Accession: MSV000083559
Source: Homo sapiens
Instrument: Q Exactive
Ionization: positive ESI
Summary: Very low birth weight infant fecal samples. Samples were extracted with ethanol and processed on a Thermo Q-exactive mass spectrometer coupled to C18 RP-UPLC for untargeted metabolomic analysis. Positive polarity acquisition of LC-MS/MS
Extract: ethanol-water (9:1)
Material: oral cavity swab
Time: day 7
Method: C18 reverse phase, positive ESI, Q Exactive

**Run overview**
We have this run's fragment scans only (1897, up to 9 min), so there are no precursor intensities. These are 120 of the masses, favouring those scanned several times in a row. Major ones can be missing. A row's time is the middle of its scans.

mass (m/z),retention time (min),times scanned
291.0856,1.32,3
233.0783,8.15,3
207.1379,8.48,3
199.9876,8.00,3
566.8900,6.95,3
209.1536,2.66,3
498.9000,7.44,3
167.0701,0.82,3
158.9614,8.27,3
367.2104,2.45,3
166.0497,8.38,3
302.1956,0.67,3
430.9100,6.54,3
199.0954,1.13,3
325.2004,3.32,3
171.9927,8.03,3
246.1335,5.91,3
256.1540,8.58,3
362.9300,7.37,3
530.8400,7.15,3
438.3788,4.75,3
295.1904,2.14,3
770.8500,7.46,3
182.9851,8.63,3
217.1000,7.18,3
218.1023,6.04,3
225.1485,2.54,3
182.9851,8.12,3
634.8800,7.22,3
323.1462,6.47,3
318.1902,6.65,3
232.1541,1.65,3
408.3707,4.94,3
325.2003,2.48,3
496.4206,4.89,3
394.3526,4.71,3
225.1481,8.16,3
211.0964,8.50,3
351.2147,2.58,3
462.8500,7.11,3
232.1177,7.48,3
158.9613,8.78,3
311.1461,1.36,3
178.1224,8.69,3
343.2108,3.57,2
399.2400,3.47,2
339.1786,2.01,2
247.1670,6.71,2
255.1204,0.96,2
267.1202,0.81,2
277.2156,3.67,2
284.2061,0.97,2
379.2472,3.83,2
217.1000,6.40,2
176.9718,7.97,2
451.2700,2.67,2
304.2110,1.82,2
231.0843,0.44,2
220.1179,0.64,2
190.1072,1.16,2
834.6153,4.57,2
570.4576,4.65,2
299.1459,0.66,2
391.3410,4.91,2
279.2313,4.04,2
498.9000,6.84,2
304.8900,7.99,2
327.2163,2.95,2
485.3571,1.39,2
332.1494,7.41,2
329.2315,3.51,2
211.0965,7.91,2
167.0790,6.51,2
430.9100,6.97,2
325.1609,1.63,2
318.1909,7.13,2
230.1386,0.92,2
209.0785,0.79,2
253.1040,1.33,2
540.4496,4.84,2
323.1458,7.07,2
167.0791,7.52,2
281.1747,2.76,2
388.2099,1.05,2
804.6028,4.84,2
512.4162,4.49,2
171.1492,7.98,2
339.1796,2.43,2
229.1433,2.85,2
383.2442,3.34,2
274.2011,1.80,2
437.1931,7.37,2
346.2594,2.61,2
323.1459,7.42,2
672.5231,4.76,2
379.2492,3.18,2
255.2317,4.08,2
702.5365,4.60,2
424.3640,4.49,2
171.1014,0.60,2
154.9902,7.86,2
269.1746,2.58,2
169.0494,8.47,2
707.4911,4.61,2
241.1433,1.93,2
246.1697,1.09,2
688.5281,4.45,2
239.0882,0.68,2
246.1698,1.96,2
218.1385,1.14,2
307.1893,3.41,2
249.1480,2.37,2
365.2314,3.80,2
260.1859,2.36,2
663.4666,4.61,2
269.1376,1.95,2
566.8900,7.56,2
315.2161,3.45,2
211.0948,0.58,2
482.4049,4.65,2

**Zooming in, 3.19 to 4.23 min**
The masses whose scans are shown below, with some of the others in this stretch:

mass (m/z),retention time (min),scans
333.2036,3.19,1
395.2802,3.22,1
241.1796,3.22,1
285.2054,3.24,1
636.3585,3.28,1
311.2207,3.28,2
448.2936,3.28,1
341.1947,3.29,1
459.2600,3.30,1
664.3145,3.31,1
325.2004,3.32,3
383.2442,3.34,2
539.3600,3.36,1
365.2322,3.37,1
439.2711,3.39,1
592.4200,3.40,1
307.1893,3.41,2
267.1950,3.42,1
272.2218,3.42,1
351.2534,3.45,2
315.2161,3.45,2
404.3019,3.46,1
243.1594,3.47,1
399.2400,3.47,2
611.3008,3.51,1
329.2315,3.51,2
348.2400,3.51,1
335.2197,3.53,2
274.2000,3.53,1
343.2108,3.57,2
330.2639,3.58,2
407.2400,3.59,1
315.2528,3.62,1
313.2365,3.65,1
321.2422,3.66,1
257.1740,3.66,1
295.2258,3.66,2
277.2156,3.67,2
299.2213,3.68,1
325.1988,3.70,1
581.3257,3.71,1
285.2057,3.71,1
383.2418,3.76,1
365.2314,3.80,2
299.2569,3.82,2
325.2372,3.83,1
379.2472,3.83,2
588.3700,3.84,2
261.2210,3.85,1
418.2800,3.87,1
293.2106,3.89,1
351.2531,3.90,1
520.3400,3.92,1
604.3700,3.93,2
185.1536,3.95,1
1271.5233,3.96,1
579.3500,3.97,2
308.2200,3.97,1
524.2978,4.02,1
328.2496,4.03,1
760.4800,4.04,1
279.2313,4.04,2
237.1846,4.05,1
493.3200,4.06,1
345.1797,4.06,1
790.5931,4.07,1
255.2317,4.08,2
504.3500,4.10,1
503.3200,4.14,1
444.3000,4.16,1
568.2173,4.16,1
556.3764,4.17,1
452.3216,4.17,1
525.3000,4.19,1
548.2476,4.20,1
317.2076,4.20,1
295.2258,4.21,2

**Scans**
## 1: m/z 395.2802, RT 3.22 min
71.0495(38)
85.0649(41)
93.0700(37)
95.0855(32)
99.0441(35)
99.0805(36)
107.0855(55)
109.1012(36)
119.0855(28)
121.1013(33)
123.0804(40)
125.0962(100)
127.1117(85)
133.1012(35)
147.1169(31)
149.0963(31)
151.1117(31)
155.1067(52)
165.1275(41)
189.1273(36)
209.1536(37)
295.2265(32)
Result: The ion is C23H39O5+.
Annotated peaks: 295.2265 = C18H31O3+; 209.1536 = C13H21O2+; 189.1273 = C13H17O+; 165.1275 = C11H17O+; 155.1067 = C9H15O2+; 151.1117 = C10H15O+; 149.0963 = C10H13O+; 147.1169 = C11H15+; 133.1012 = C10H13+; 127.1117 = C8H15O+; 119.0855 = C9H11+; 109.1012 = C8H13+; 107.0855 = C8H11+; 99.0805 = C6H11O+; 99.0441 = C5H7O2+; 95.0855 = C7H11+; 93.0700 = C7H9+; 85.0649 = C5H9O+; 71.0495 = C4H7O+

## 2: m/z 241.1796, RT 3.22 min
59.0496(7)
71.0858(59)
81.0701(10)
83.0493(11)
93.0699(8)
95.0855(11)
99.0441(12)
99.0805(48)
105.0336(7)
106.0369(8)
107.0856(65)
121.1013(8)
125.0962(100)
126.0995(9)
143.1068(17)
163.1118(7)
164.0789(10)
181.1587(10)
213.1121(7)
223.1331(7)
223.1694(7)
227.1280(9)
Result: Likely formula C14H24O3 ([M+H]+, ion C14H25O3+).
Annotated peaks: 223.1694 = C14H23O2+ (loss of H2O); 181.1587 = C12H21O+ (loss of C2H4O2); 163.1118 = C11H15O+; 143.1068 = C8H15O2+ (loss of C6H10O); 107.0856 = C8H11+; 105.0336 = C7H5O+; 99.0805 = C6H11O+; 99.0441 = C5H7O2+; 95.0855 = C7H11+; 93.0699 = C7H9+; 83.0493 = C5H7O+; 81.0701 = C6H9+; 71.0858 = C5H11+; 59.0496 = C3H7O+

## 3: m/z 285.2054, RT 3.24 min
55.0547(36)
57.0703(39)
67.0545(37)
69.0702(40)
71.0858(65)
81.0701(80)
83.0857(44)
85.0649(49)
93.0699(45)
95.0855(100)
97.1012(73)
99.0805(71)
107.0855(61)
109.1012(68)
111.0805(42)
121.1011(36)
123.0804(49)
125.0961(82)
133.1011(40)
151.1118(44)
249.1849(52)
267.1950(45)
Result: The ion is C16H29O4+.
Annotated peaks: 267.1950 = C16H27O3+ (loss of H2O); 249.1849 = C16H25O2+ (loss of 2 H2O); 151.1118 = C10H15O+; 133.1011 = C10H13+; 111.0805 = C7H11O+; 109.1012 = C8H13+; 107.0855 = C8H11+; 99.0805 = C6H11O+; 97.1012 = C7H13+; 95.0855 = C7H11+; 93.0699 = C7H9+; 85.0649 = C5H9O+; 83.0857 = C6H11+; 81.0701 = C6H9+; 71.0858 = C5H11+; 69.0702 = C5H9+; 67.0545 = C5H7+; 57.0703 = C4H9+; 55.0547 = C4H7+

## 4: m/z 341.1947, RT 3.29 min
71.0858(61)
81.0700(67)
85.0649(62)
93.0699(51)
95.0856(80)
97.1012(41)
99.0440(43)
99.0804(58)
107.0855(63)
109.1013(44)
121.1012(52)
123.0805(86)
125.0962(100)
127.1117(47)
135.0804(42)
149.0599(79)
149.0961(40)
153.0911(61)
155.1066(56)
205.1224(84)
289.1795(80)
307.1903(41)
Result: The ion is C18H29O6+.
Annotated peaks: 205.1224 = C13H17O2+; 155.1066 = C9H15O2+; 153.0911 = C9H13O2+; 149.0961 = C10H13O+; 149.0599 = C9H9O2+; 135.0804 = C9H11O+; 127.1117 = C8H15O+; 109.1013 = C8H13+; 107.0855 = C8H11+; 99.0804 = C6H11O+; 99.0440 = C5H7O2+; 97.1012 = C7H13+; 95.0856 = C7H11+; 93.0699 = C7H9+; 85.0649 = C5H9O+; 81.0700 = C6H9+; 71.0858 = C5H11+

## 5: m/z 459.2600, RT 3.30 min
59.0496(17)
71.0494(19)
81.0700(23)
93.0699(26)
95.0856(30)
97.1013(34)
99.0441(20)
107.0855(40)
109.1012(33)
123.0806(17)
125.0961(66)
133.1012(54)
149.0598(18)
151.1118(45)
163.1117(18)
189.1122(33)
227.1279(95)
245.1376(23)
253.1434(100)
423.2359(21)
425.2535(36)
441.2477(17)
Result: The ion is C23H39O9+.
Annotated peaks: 441.2477 = C23H37O8+ (loss of H2O); 423.2359 = C23H35O7+ (loss of 2 H2O); 253.1434 = C14H21O4+; 245.1376 = C12H21O5+; 227.1279 = C12H19O4+; 189.1122 = C9H17O4+; 163.1117 = C11H15O+; 151.1118 = C10H15O+; 149.0598 = C9H9O2+; 133.1012 = C10H13+; 109.1012 = C8H13+; 107.0855 = C8H11+; 99.0441 = C5H7O2+; 97.1013 = C7H13+; 95.0856 = C7H11+; 93.0699 = C7H9+; 81.0700 = C6H9+; 71.0494 = C4H7O+; 59.0496 = C3H7O+

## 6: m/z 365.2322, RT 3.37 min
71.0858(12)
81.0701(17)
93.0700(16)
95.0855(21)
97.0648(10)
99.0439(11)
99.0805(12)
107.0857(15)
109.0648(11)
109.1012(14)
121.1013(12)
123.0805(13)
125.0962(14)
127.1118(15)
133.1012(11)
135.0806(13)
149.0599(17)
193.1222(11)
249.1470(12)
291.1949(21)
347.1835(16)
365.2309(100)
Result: Tentative composition C21H33O5+.
Annotated peaks: 365.2309 = C21H33O5+ precursor; 291.1949 = C18H27O3+ (loss of C3H6O2); 193.1222 = C12H17O2+; 149.0599 = C9H9O2+; 135.0806 = C9H11O+; 133.1012 = C10H13+; 127.1118 = C8H15O+; 109.1012 = C8H13+; 109.0648 = C7H9O+; 107.0857 = C8H11+; 99.0805 = C6H11O+; 99.0439 = C5H7O2+; 97.0648 = C6H9O+; 95.0855 = C7H11+; 93.0700 = C7H9+; 81.0701 = C6H9+; 71.0858 = C5H11+

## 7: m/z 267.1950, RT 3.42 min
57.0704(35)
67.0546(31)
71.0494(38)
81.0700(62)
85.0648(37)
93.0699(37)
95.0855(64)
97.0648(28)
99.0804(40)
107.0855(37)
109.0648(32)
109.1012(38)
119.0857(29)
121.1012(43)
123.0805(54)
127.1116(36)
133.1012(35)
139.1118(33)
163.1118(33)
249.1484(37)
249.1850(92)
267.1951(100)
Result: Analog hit: FA 18:3;O2 | [M+H-H2O]+ | delta -26.0157 | -C2H2. That gives C16H27O3+. The formula is firmer than the structure.
Annotated peaks: 267.1951 = C16H27O3+ precursor; 249.1850 = C16H25O2+ (loss of H2O); 163.1118 = C11H15O+; 133.1012 = C10H13+; 119.0857 = C9H11+; 109.1012 = C8H13+; 109.0648 = C7H9O+; 107.0855 = C8H11+; 99.0804 = C6H11O+; 97.0648 = C6H9O+; 95.0855 = C7H11+; 93.0699 = C7H9+; 85.0648 = C5H9O+; 81.0700 = C6H9+; 71.0494 = C4H7O+; 67.0546 = C5H7+; 57.0704 = C4H9+

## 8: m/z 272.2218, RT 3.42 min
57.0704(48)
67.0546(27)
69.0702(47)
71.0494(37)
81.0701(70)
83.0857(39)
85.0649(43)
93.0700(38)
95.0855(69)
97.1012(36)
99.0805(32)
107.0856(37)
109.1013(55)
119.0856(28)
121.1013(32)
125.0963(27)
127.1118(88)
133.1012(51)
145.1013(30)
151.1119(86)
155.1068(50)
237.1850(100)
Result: The ion is C15H30NO3+.
Annotated peaks: 237.1850 = C15H25O2+ (loss of H2O + NH3); 155.1068 = C9H15O2+; 145.1013 = C11H13+; 133.1012 = C10H13+; 127.1118 = C8H15O+; 119.0856 = C9H11+; 109.1013 = C8H13+; 107.0856 = C8H11+; 99.0805 = C6H11O+; 97.1012 = C7H13+; 95.0855 = C7H11+; 93.0700 = C7H9+; 85.0649 = C5H9O+; 83.0857 = C6H11+; 81.0701 = C6H9+; 71.0494 = C4H7O+; 69.0702 = C5H9+; 67.0546 = C5H7+; 57.0704 = C4H9+

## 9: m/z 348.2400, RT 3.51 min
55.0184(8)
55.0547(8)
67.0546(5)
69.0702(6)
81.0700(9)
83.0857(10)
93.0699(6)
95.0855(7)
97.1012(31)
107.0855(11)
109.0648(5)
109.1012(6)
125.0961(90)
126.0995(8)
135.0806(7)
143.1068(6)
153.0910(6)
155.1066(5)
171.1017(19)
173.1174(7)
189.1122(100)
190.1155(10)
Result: Likely formula C17H30O6 ([M+NH4]+, ion C17H34NO6+).
Annotated peaks: 189.1122 = C9H17O4+; 173.1174 = C9H17O3+; 171.1017 = C9H15O3+; 155.1066 = C9H15O2+; 153.0910 = C9H13O2+; 143.1068 = C8H15O2+; 135.0806 = C9H11O+; 109.1012 = C8H13+; 109.0648 = C7H9O+; 107.0855 = C8H11+; 97.1012 = C7H13+; 95.0855 = C7H11+; 93.0699 = C7H9+; 83.0857 = C6H11+; 81.0700 = C6H9+; 69.0702 = C5H9+; 67.0546 = C5H7+; 55.0547 = C4H7+; 55.0184 = C3H3O+

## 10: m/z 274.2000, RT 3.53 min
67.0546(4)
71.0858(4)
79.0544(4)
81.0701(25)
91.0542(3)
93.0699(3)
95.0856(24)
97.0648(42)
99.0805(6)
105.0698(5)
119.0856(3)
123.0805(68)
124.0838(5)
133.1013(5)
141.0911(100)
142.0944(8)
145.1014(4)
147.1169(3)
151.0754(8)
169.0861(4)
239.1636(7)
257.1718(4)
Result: Likely formula C14H24O4 ([M+NH4]+, ion C14H28NO4+).
Annotated peaks: 239.1636 = C14H23O3+ (loss of H2O + NH3); 141.0911 = C8H13O2+; 133.1013 = C10H13+; 105.0698 = C8H9+; 99.0805 = C6H11O+; 97.0648 = C6H9O+; 95.0856 = C7H11+; 81.0701 = C6H9+

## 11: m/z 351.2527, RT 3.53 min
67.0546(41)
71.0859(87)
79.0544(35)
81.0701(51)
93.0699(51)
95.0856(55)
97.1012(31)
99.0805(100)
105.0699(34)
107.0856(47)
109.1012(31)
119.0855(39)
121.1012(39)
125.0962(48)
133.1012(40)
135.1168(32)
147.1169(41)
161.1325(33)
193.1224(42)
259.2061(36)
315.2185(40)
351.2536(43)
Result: Level 3: related to FA 18:3;O, with +C3H4O (+56.0262 Da). Likely C21H34O4, observed as [M+H]+. The link is tentative.
Annotated peaks: 351.2536 = C21H35O4+ precursor; 193.1224 = C12H17O2+; 161.1325 = C12H17+; 147.1169 = C11H15+; 135.1168 = C10H15+; 133.1012 = C10H13+; 119.0855 = C9H11+; 109.1012 = C8H13+; 107.0856 = C8H11+; 105.0699 = C8H9+; 99.0805 = C6H11O+; 97.1012 = C7H13+; 95.0856 = C7H11+; 93.0699 = C7H9+; 81.0701 = C6H9+; 79.0544 = C6H7+; 71.0859 = C5H11+; 67.0546 = C5H7+

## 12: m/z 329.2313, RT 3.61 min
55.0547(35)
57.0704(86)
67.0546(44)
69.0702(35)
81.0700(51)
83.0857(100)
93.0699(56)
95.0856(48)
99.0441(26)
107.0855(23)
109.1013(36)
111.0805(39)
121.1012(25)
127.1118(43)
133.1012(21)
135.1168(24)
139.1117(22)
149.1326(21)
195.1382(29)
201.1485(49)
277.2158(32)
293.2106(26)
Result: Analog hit: FA 18:2;O | [M+H]+ | delta +31.9898 | +O2. Likely C18H32O5, observed as [M+H]+. Treat the relationship as a lead only.
Annotated peaks: 293.2106 = C18H29O3+ (loss of 2 H2O); 195.1382 = C12H19O2+; 149.1326 = C11H17+; 139.1117 = C9H15O+; 135.1168 = C10H15+; 133.1012 = C10H13+; 111.0805 = C7H11O+; 109.1013 = C8H13+; 107.0855 = C8H11+; 99.0441 = C5H7O2+; 95.0856 = C7H11+; 93.0699 = C7H9+; 83.0857 = C6H11+; 81.0700 = C6H9+; 69.0702 = C5H9+; 67.0546 = C5H7+; 57.0704 = C4H9+; 55.0547 = C4H7+

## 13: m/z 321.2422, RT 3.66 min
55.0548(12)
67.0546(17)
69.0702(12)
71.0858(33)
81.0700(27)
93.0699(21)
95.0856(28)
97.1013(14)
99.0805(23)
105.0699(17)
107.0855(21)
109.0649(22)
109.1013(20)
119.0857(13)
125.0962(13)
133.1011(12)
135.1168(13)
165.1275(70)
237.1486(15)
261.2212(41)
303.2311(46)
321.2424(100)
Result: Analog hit: 8-hydroxy-8-(3-octyloxiran-2-yl)octanoic acid | CCCCCCCCC1OC1C(O)CCCCCCC(=O)O | [M+H-2H2O]+ | delta +42.0106 | +C2H2O. Ion formula C20H33O3+. The scaffold is a hypothesis.
Annotated peaks: 321.2424 = C20H33O3+ precursor; 303.2311 = C20H31O2+ (loss of H2O); 261.2212 = C18H29O+ (loss of C2H4O2); 237.1486 = C14H21O3+ (loss of C6H12); 165.1275 = C11H17O+; 135.1168 = C10H15+; 133.1011 = C10H13+; 119.0857 = C9H11+; 109.1013 = C8H13+; 109.0649 = C7H9O+; 107.0855 = C8H11+; 105.0699 = C8H9+; 99.0805 = C6H11O+; 97.1013 = C7H13+; 95.0856 = C7H11+; 93.0699 = C7H9+; 81.0700 = C6H9+; 71.0858 = C5H11+; 69.0702 = C5H9+; 67.0546 = C5H7+; 55.0548 = C4H7+

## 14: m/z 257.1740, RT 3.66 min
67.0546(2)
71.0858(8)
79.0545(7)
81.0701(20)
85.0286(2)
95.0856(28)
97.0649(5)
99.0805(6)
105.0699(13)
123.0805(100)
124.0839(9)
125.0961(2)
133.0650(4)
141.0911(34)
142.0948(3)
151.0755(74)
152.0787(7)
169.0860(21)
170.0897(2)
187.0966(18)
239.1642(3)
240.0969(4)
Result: Likely formula C14H24O4 ([M+H]+, ion C14H25O4+).
Annotated peaks: 187.0966 = C9H15O4+ (loss of C5H10); 169.0860 = C9H13O3+ (loss of C5H12O); 141.0911 = C8H13O2+; 133.0650 = C9H9O+; 105.0699 = C8H9+; 99.0805 = C6H11O+; 97.0649 = C6H9O+; 95.0856 = C7H11+; 81.0701 = C6H9+; 79.0545 = C6H7+; 71.0858 = C5H11+

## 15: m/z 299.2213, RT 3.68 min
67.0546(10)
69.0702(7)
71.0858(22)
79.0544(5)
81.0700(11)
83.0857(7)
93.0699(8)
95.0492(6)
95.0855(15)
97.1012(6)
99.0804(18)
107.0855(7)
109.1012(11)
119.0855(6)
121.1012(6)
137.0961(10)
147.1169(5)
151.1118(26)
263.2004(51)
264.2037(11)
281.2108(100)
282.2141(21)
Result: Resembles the [M+H-H2O]+ spectrum of FA 18:1;O2 (m/z 297.2424); the precursor differs by +O -CH2. That gives C17H31O4+. The scaffold is a hypothesis.
Annotated peaks: 281.2108 = C17H29O3+ (loss of H2O); 263.2004 = C17H27O2+ (loss of 2 H2O); 151.1118 = C10H15O+; 147.1169 = C11H15+; 137.0961 = C9H13O+; 119.0855 = C9H11+; 109.1012 = C8H13+; 107.0855 = C8H11+; 99.0804 = C6H11O+; 97.1012 = C7H13+; 95.0855 = C7H11+; 95.0492 = C6H7O+; 93.0699 = C7H9+; 83.0857 = C6H11+; 81.0700 = C6H9+; 79.0544 = C6H7+; 71.0858 = C5H11+; 69.0702 = C5H9+; 67.0546 = C5H7+

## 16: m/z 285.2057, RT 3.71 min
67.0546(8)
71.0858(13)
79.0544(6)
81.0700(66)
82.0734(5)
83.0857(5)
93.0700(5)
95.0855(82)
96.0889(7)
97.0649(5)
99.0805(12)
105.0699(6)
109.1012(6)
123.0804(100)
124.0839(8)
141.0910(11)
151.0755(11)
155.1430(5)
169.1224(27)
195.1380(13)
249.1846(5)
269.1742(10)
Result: The ion is C16H29O4+.
Annotated peaks: 269.1742 = C15H25O4+ (loss of CH4); 249.1846 = C16H25O2+ (loss of 2 H2O); 195.1380 = C12H19O2+ (loss of C4H10O2); 169.1224 = C10H17O2+; 155.1430 = C10H19O+; 151.0755 = C9H11O2+; 141.0910 = C8H13O2+; 109.1012 = C8H13+; 105.0699 = C8H9+; 99.0805 = C6H11O+; 97.0649 = C6H9O+; 95.0855 = C7H11+; 93.0700 = C7H9+; 83.0857 = C6H11+; 81.0700 = C6H9+; 79.0544 = C6H7+; 71.0858 = C5H11+; 67.0546 = C5H7+

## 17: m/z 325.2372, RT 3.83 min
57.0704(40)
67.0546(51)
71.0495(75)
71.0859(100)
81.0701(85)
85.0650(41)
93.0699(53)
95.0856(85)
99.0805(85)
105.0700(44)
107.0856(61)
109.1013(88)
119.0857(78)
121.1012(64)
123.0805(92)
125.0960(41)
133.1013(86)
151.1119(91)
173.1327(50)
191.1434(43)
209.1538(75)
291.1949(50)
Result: Tentative composition C19H33O4+.
Annotated peaks: 291.1949 = C18H27O3+; 209.1538 = C13H21O2+; 191.1434 = C13H19O+; 173.1327 = C13H17+; 151.1119 = C10H15O+; 133.1013 = C10H13+; 119.0857 = C9H11+; 109.1013 = C8H13+; 107.0856 = C8H11+; 105.0700 = C8H9+; 99.0805 = C6H11O+; 95.0856 = C7H11+; 93.0699 = C7H9+; 85.0650 = C5H9O+; 81.0701 = C6H9+; 71.0859 = C5H11+; 71.0495 = C4H7O+; 67.0546 = C5H7+; 57.0704 = C4H9+

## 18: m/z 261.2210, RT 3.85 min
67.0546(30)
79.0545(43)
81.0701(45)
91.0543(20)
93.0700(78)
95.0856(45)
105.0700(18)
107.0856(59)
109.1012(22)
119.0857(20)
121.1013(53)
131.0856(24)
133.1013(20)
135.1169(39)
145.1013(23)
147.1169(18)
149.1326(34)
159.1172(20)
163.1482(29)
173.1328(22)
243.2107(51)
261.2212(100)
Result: The ion is C18H29O+.
Annotated peaks: 261.2212 = C18H29O+ precursor; 243.2107 = C18H27+ (loss of H2O); 173.1328 = C13H17+ (loss of C5H12O); 163.1482 = C12H19+ (loss of C6H10O); 159.1172 = C12H15+; 149.1326 = C11H17+; 147.1169 = C11H15+; 145.1013 = C11H13+; 135.1169 = C10H15+; 133.1013 = C10H13+; 131.0856 = C10H11+; 119.0857 = C9H11+; 109.1012 = C8H13+; 107.0856 = C8H11+; 105.0700 = C8H9+; 95.0856 = C7H11+; 93.0700 = C7H9+; 91.0543 = C7H7+; 81.0701 = C6H9+; 79.0545 = C6H7+; 67.0546 = C5H7+

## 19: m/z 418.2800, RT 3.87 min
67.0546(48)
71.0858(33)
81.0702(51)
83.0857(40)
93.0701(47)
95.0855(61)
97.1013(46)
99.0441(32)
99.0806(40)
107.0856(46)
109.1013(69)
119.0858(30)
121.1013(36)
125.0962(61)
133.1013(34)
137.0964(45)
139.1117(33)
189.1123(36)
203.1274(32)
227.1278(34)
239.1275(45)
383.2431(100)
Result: Likely formula C21H36O7 ([M+NH4]+, ion C21H40NO7+).
Annotated peaks: 383.2431 = C21H35O6+ (loss of H2O + NH3); 227.1278 = C12H19O4+; 203.1274 = C10H19O4+; 189.1123 = C9H17O4+; 139.1117 = C9H15O+; 137.0964 = C9H13O+; 133.1013 = C10H13+; 119.0858 = C9H11+; 109.1013 = C8H13+; 107.0856 = C8H11+; 99.0806 = C6H11O+; 99.0441 = C5H7O2+; 97.1013 = C7H13+; 95.0855 = C7H11+; 93.0701 = C7H9+; 83.0857 = C6H11+; 81.0702 = C6H9+; 71.0858 = C5H11+; 67.0546 = C5H7+

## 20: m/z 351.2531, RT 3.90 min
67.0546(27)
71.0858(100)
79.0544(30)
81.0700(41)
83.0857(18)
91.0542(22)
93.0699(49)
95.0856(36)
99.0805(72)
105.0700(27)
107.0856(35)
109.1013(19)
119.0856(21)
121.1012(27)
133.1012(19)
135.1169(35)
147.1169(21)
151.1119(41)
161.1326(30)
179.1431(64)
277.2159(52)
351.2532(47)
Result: The ion is C21H35O4+.
Annotated peaks: 351.2532 = C21H35O4+ precursor; 277.2159 = C18H29O2+ (loss of C3H6O2); 179.1431 = C12H19O+; 161.1326 = C12H17+; 151.1119 = C10H15O+; 147.1169 = C11H15+; 135.1169 = C10H15+; 133.1012 = C10H13+; 119.0856 = C9H11+; 109.1013 = C8H13+; 107.0856 = C8H11+; 105.0700 = C8H9+; 99.0805 = C6H11O+; 95.0856 = C7H11+; 93.0699 = C7H9+; 91.0542 = C7H7+; 83.0857 = C6H11+; 81.0700 = C6H9+; 79.0544 = C6H7+; 71.0858 = C5H11+; 67.0546 = C5H7+

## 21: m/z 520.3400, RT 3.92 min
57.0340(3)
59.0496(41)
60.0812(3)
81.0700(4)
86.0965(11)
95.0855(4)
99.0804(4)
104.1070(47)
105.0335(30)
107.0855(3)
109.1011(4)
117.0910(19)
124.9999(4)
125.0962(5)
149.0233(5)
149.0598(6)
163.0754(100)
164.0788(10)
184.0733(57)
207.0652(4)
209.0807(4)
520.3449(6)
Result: Lipid: LPC 18:2 (C26H50NO7P, [M+H]+).
Annotated peaks: 520.3449 = C26H51NO7P+ precursor; 209.0807 = C11H13O4+; 207.0652 = C11H11O4+; 184.0733 = C5H15NO4P+; 163.0754 = C10H11O2+; 149.0598 = C9H9O2+; 149.0233 = C8H5O3+; 124.9999 = C2H6O4P+; 117.0910 = C6H13O2+; 105.0335 = C7H5O+; 104.1070 = C5H14NO+; 86.0965 = C5H12N+; 59.0496 = C3H7O+

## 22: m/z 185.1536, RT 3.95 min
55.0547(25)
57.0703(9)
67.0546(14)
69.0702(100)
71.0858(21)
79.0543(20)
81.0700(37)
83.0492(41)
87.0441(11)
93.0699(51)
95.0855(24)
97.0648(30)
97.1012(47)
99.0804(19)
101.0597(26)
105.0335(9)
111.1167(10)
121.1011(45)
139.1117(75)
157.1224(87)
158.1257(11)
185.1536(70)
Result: The ion is C11H21O2+.
Annotated peaks: 185.1536 = C11H21O2+ precursor; 157.1224 = C9H17O2+ (loss of C2H4); 139.1117 = C9H15O+ (loss of C2H6O); 111.1167 = C8H15+ (loss of C3H6O2); 101.0597 = C5H9O2+ (loss of C6H12); 99.0804 = C6H11O+ (loss of C5H10O); 97.1012 = C7H13+ (loss of C4H8O2); 97.0648 = C6H9O+ (loss of C5H12O); 95.0855 = C7H11+ (loss of C4H10O2); 93.0699 = C7H9+; 87.0441 = C4H7O2+ (loss of C7H14); 83.0492 = C5H7O+; 81.0700 = C6H9+; 79.0543 = C6H7+; 71.0858 = C5H11+; 69.0702 = C5H9+; 67.0546 = C5H7+; 57.0703 = C4H9+; 55.0547 = C4H7+

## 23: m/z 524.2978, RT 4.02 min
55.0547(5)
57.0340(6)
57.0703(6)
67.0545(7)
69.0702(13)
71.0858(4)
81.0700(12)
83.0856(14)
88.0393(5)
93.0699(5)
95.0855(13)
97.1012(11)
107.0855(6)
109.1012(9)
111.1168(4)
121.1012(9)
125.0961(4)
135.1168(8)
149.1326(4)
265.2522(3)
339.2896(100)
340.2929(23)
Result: The ion is C24H47NO9P+.
Annotated peaks: 339.2896 = C21H39O3+; 135.1168 = C10H15+; 109.1012 = C8H13+; 107.0855 = C8H11+; 97.1012 = C7H13+; 95.0855 = C7H11+; 93.0699 = C7H9+; 88.0393 = C3H6NO2+; 83.0856 = C6H11+; 81.0700 = C6H9+; 71.0858 = C5H11+; 69.0702 = C5H9+; 67.0545 = C5H7+; 57.0703 = C4H9+; 57.0340 = C3H5O+; 55.0547 = C4H7+

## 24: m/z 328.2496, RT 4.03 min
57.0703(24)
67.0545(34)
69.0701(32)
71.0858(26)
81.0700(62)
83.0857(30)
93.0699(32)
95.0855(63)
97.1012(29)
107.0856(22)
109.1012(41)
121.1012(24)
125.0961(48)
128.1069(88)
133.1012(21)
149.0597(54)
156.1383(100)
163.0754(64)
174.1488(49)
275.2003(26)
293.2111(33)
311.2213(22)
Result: The ion is C18H34NO4+.
Annotated peaks: 311.2213 = C18H31O4+ (loss of NH3); 293.2111 = C18H29O3+ (loss of H2O + NH3); 275.2003 = C18H27O2+ (loss of 2 H2O + NH3); 174.1488 = C9H20NO2+; 163.0754 = C10H11O2+; 156.1383 = C9H18NO+; 149.0597 = C9H9O2+; 133.1012 = C10H13+; 109.1012 = C8H13+; 107.0856 = C8H11+; 97.1012 = C7H13+; 95.0855 = C7H11+; 93.0699 = C7H9+; 83.0857 = C6H11+; 81.0700 = C6H9+; 71.0858 = C5H11+; 69.0701 = C5H9+; 67.0545 = C5H7+; 57.0703 = C4H9+

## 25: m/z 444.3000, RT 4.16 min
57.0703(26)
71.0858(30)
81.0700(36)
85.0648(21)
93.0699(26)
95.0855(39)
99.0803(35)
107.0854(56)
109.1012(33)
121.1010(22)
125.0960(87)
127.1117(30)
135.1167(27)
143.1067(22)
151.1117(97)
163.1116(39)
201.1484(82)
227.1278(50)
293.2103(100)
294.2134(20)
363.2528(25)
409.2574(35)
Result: By mass alone: 135.1167 C10H15+, 109.1012 C8H13+, 107.0854 C8H11+, 95.0855 C7H11+, 93.0699 C7H9+, 81.0700 C6H9+, 71.0858 C5H11+, 57.0703 C4H9+.

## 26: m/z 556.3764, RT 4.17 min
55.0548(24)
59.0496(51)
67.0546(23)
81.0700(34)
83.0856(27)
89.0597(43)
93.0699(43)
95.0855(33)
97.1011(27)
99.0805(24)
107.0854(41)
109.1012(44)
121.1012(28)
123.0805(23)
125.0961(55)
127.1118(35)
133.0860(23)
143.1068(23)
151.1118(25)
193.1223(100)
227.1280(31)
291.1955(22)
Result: Formula candidates: C30H55NO6P+, score 0.51. Top candidate: [M+H]+ of C30H54NO6P. If C30H55NO6P+: peaks explained: 291.1955 C18H27O3+, 193.1223 C12H17O2+, 151.1118 C10H15O+, 143.1068 C8H15O2+, 127.1118 C8H15O+, 109.1012 C8H13+, 107.0854 C8H11+, 99.0805 C6H11O+, 97.1011 C7H13+, 95.0855 C7H11+, 93.0699 C7H9+, 83.0856 C6H11+, 81.0700 C6H9+, 67.0546 C5H7+, 59.0496 C3H7O+, 55.0548 C4H7+.

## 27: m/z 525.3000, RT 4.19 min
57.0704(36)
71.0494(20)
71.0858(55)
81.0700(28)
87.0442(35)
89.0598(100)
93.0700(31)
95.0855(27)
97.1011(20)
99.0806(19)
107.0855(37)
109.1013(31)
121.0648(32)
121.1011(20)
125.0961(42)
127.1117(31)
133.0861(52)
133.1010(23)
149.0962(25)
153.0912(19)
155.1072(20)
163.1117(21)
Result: By mass alone: 155.1072 C9H15O2+, 133.1010 C10H13+, 133.0861 C6H13O3+, 109.1013 C8H13+, 107.0855 C8H11+, 99.0806 C6H11O+, 97.1011 C7H13+, 95.0855 C7H11+, 93.0700 C7H9+, 89.0598 C4H9O2+, 87.0442 C4H7O2+, 81.0700 C6H9+, 71.0858 C5H11+, 71.0494 C4H7O+, 57.0704 C4H9+.

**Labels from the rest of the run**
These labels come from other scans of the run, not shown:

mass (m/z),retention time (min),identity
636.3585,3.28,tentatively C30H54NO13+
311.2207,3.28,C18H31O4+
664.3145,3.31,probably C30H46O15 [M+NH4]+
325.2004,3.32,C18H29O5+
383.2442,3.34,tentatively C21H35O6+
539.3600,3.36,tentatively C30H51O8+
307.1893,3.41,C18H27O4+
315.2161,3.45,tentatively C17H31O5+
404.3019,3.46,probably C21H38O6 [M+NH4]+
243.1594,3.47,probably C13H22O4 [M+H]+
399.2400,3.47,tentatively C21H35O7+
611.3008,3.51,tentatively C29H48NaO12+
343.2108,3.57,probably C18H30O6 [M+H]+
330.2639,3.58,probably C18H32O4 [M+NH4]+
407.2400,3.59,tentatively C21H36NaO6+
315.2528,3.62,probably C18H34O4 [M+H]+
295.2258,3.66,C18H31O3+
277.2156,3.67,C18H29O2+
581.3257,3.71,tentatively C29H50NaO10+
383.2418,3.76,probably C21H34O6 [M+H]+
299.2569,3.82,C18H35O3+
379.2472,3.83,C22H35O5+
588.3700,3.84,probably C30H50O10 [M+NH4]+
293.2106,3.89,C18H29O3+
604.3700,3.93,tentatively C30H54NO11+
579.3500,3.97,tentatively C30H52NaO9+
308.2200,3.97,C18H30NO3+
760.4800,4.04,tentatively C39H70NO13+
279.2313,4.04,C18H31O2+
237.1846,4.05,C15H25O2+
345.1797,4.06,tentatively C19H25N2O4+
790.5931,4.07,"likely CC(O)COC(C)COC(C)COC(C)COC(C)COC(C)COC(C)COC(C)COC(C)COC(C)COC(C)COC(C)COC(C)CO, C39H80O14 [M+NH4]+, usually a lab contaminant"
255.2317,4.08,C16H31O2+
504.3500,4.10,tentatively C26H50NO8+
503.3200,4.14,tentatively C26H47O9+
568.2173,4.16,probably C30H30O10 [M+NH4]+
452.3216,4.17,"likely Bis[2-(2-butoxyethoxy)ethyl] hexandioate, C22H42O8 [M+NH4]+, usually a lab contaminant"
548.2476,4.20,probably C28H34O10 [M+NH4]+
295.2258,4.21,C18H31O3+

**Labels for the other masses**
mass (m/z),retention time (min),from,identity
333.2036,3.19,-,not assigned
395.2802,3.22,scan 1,C23H39O5+
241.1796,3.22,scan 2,probably C14H24O3 [M+H]+
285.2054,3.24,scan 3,C16H29O4+
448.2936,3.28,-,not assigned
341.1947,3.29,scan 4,C18H29O6+
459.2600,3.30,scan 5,C23H39O9+
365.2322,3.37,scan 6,tentatively C21H33O5+
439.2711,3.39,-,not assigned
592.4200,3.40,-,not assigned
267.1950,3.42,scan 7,C16H27O3+
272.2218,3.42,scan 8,C15H30NO3+
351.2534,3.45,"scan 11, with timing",probably [M+H-2H2O]+ of the molecule that gives 404.3019 (C21H38O6)
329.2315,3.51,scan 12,probably C18H32O5 [M+H]+
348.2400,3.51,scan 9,probably C17H30O6 [M+NH4]+
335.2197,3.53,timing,probably [M+Na]+ of the molecule that gives 330.2639 (C18H32O4)
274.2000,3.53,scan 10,probably C14H24O4 [M+NH4]+
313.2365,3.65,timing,probably [M+H]+ of the molecule that gives 330.2639 (C18H32O4)
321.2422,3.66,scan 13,C20H33O3+
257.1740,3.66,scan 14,probably C14H24O4 [M+H]+
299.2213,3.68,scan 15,C17H31O4+
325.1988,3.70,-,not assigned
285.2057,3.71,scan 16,C16H29O4+
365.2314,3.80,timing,probably [M+H-H2O]+ of the molecule that gives 383.2418 (C21H34O6)
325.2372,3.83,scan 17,tentatively C19H33O4+
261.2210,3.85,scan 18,C18H29O+
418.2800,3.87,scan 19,probably C21H36O7 [M+NH4]+
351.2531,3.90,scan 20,C21H35O4+
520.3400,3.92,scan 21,"LPC 18:2, C26H50NO7P [M+H]+"
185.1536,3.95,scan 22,C11H21O2+
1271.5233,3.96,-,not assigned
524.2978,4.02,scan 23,C24H47NO9P+
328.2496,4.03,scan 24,C18H34NO4+
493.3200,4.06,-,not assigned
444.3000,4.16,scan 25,not assigned
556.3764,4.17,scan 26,not assigned
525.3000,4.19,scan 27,not assigned
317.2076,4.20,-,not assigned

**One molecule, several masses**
- At 3.46 min, 2 masses probably come from one molecule, C21H38O6: 404.3019 [M+NH4]+ and 351.2534 [M+H-2H2O]+.
- At 3.58 min, 3 masses probably come from one molecule, C18H32O4: 330.2639 [M+NH4]+, 313.2365 [M+H]+ and 335.2197 [M+Na]+.
- At 3.76 min, 2 masses probably come from one molecule, C21H34O6: 383.2418 [M+H]+ and 365.2314 [M+H-H2O]+.